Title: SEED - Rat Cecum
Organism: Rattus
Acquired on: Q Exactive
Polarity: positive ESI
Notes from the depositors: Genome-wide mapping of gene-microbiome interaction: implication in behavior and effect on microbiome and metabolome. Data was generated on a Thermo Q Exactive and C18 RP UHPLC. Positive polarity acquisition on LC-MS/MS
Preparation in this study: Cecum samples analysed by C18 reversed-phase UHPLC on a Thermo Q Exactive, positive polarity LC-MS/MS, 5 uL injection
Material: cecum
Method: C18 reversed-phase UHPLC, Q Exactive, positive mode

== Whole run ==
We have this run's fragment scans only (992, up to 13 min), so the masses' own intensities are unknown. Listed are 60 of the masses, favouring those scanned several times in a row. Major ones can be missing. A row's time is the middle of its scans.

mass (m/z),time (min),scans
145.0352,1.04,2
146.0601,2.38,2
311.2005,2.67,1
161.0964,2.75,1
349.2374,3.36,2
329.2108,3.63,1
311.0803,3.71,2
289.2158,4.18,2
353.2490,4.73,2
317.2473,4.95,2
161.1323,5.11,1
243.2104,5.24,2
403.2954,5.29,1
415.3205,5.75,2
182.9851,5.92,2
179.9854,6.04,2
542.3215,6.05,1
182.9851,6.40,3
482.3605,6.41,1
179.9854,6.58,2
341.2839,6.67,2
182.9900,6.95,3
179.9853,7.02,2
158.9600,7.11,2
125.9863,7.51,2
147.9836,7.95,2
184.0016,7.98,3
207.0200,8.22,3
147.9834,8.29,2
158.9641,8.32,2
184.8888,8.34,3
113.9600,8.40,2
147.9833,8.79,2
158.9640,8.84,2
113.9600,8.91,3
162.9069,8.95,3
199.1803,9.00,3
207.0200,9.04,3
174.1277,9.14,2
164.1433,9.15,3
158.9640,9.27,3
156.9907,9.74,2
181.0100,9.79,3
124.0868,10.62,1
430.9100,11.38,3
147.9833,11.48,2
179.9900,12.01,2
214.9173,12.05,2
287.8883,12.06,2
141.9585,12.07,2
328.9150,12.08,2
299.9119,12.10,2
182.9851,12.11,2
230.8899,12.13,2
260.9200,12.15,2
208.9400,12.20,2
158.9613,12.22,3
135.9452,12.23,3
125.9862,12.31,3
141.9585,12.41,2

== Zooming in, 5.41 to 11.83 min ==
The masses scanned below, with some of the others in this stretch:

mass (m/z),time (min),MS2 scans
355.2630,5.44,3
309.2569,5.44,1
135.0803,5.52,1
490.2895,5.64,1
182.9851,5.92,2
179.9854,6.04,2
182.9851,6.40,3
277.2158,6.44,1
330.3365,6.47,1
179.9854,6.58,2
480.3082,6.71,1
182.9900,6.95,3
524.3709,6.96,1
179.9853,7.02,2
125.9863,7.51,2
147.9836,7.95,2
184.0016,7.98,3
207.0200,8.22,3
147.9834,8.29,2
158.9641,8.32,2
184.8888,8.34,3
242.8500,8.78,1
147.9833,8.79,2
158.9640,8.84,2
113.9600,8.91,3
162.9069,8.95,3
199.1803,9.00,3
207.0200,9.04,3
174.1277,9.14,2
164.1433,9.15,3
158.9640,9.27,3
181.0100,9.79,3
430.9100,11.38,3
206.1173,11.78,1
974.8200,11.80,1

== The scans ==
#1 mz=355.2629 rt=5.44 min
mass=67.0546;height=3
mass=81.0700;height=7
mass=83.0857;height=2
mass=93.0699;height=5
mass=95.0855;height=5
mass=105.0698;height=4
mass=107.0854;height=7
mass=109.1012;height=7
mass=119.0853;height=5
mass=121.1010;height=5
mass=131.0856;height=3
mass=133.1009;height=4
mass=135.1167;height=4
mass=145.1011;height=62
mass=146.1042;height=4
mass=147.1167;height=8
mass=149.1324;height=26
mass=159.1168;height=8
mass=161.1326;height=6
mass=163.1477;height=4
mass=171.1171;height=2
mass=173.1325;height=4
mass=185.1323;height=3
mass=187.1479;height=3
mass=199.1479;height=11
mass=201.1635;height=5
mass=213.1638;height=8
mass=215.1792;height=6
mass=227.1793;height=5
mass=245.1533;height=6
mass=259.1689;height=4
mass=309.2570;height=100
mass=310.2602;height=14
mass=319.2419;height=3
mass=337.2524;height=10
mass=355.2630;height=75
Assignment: The ion is C24H35O2+. Confidence 1.00.
Assigned peaks: 81.0700 C6H9+; 93.0699 C7H9+; 95.0855 C7H11+; 105.0698 C8H9+; 107.0854 C8H11+; 109.1012 C8H13+; 119.0853 C9H11+; 121.1010 C9H13+; 133.1009 C10H13+; 135.1167 C10H15+; 145.1011 C11H13+; 147.1167 C11H15+; 149.1324 C11H17+; 159.1168 C12H15+; 161.1326 C12H17+; 199.1479 C15H19+; 201.1635 C15H21+; 213.1638 C16H21+; 215.1792 C16H23+; 227.1793 C17H23+; 245.1533 C16H21O2+; 259.1689 C17H23O2+; 309.2570 C23H33+; 337.2524 C24H33O+; 355.2630 precursor

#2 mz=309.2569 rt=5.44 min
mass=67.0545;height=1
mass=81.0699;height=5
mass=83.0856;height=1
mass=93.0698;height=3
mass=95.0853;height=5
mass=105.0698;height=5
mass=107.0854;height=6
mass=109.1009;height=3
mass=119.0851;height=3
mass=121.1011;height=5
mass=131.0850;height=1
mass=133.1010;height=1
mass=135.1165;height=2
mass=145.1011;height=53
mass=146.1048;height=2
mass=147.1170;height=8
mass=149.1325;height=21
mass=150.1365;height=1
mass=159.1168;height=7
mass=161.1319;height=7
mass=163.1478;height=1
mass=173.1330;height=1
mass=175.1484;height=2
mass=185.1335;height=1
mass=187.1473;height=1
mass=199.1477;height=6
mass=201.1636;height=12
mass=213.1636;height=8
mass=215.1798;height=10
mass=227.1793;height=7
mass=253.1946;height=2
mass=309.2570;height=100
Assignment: The ion is C23H33+. May be an in-source fragment. Confidence 0.98.
Assigned peaks: 81.0699 C6H9+; 93.0698 C7H9+; 95.0853 C7H11+; 105.0698 C8H9+; 107.0854 C8H11+; 109.1009 C8H13+; 119.0851 C9H11+; 121.1011 C9H13+; 145.1011 C11H13+; 147.1170 C11H15+; 149.1325 C11H17+; 159.1168 C12H15+; 161.1319 C12H17+; 199.1477 C15H19+; 201.1636 C15H21+; 213.1636 C16H21+; 215.1798 C16H23+; 227.1793 C17H23+; 309.2570 precursor

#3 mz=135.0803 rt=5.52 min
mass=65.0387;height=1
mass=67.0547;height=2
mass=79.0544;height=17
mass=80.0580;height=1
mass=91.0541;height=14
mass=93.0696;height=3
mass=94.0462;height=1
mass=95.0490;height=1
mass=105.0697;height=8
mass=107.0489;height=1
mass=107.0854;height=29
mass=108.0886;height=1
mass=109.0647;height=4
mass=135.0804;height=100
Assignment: The ion is C9H11O+. Confidence 1.00.
Assigned peaks: 67.0547 C5H7+; 79.0544 C6H7+; 91.0541 C7H7+; 93.0696 C7H9+; 105.0697 C8H9+; 107.0489 C7H7O+; 107.0854 C8H11+; 109.0647 C7H9O+; 135.0804 precursor

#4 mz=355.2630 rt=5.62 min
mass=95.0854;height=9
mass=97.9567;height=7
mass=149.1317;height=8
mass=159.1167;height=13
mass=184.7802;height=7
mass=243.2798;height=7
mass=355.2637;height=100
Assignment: Best ion formula, uncertain: C24H35O2+. Confidence 0.75.
Assigned peaks: 95.0854 C7H11+; 149.1317 C11H17+; 159.1167 C12H15+; 355.2637 precursor
Structure candidates, most likely first: CCOC(=O)C=C(C)C=CC=C(C)C=CC1=C(C)C2(CCC1(C)C)CC2 as [M+H]+: 0.09; 3a,7k-chenodeoxy-cholic-acid, CC(CCC(=O)O)C1CCC2C3C(=O)CC4CC(O)CCC4(C)C3CCC12C as [M+H-2H2O]+: 0.04; none of these: 0.87

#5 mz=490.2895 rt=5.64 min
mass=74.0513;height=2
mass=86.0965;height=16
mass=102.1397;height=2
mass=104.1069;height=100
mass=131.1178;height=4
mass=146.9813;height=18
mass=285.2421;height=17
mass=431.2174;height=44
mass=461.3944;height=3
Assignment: C22H46NO7P, seen as [M+Na]+: LPC 14:0.
Assigned peaks: 86.0965 C5H12N+; 104.1069 C5H14NO+; 146.9813 C2H5NaO4P+; 285.2421 C17H33O3+; 431.2174 C19H37NaO7P+

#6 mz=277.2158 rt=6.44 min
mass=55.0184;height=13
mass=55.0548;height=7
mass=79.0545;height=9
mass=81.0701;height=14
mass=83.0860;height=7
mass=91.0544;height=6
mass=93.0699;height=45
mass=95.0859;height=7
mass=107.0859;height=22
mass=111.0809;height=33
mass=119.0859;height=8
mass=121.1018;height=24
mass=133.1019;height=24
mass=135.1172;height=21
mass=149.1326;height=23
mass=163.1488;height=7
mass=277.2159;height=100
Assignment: The ion is C18H29O2+. A better scan would help confirm this. Confidence 0.96.
Assigned peaks: 55.0184 C3H3O+; 55.0548 C4H7+; 79.0545 C6H7+; 81.0701 C6H9+; 83.0860 C6H11+; 91.0544 C7H7+; 93.0699 C7H9+; 95.0859 C7H11+; 107.0859 C8H11+; 111.0809 C7H11O+; 119.0859 C9H11+; 121.1018 C9H13+; 133.1019 C10H13+; 135.1172 C10H15+; 149.1326 C11H17+; 163.1488 C12H19+; 277.2159 precursor

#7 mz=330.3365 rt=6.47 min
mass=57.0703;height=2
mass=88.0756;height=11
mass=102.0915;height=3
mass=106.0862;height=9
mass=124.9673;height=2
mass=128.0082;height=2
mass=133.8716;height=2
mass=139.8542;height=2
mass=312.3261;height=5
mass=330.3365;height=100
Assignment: The ion is C20H44NO2+. Confidence 1.00. Class: Fatty Acyls.
Assigned peaks: 57.0703 C4H9+; 312.3261 C20H42NO+; 330.3365 precursor

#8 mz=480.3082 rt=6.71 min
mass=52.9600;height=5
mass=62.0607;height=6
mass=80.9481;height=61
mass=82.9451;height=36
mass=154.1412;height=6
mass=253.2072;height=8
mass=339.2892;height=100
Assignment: Fragments are those of a lysophosphatidylethanolamine. Mass fits LPE 18:1, C23H46NO7P, as [M+H]+.
Assigned peaks: 62.0607 C2H8NO+; 339.2892 C21H39O3+

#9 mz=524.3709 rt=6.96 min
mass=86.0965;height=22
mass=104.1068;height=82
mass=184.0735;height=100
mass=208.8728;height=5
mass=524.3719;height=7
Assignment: The ion is C26H55NO7P+. Confidence 1.00.
Assigned peaks: 86.0965 C5H12N+; 104.1068 C5H14NO+; 184.0735 C5H15NO4P+; 524.3719 precursor

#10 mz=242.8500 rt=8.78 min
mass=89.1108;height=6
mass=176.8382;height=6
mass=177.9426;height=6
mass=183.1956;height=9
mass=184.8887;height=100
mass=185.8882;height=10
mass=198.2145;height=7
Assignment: Reads as inorganic or metal-containing ion. Confidence 0.65.

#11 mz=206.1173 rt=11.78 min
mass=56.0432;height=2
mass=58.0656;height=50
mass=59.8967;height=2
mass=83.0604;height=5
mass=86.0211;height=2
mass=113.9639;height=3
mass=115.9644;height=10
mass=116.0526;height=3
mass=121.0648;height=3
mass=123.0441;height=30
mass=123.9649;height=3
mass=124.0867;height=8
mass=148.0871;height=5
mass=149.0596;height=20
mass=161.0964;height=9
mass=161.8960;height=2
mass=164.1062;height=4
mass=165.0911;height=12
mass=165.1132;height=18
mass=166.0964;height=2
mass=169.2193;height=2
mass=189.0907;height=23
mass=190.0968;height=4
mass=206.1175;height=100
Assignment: The ion is C12H16NO2+. Confidence 0.99.
Assigned peaks: 58.0656 C3H8N+; 121.0648 C8H9O+; 123.0441 C7H7O2+; 149.0596 C9H9O2+; 161.0964 C11H13O+; 164.1062 C10H14NO+; 165.0911 C10H13O2+; 189.0907 C12H13O2+; 206.1175 precursor

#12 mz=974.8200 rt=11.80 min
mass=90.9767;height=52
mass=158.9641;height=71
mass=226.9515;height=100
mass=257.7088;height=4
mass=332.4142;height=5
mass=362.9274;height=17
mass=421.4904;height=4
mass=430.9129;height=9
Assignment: Reads as salt cluster ion. Confidence 0.88.

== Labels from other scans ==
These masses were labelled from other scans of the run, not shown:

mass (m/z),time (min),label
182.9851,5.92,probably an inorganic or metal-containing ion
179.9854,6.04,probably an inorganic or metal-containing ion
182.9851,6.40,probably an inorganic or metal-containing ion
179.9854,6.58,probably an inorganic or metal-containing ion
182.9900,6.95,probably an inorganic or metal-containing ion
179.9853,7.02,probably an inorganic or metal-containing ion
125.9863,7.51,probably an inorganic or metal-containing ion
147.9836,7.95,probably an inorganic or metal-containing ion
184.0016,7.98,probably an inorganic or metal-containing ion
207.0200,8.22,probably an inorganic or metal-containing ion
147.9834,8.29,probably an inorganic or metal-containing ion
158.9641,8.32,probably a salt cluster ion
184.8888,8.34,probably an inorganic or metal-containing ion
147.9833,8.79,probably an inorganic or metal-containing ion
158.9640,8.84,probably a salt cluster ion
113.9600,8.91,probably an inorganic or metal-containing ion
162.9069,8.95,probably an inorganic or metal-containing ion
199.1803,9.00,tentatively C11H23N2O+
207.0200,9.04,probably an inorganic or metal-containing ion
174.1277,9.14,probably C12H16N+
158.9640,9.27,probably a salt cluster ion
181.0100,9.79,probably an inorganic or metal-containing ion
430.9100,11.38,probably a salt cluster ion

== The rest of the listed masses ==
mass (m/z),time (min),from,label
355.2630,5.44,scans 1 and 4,C24H35O2+
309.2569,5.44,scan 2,probably C23H33+
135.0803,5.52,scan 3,C9H11O+
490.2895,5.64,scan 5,"putatively LPC 14:0, C22H46NO7P [M+Na]+"
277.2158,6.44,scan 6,probably C18H29O2+
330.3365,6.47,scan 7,C20H44NO2+
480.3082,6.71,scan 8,"LPE 18:1, C23H46NO7P [M+H]+"
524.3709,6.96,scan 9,C26H55NO7P+
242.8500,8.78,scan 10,probably an inorganic or metal-containing ion
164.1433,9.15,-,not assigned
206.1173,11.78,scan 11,C12H16NO2+
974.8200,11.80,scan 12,probably a salt cluster ion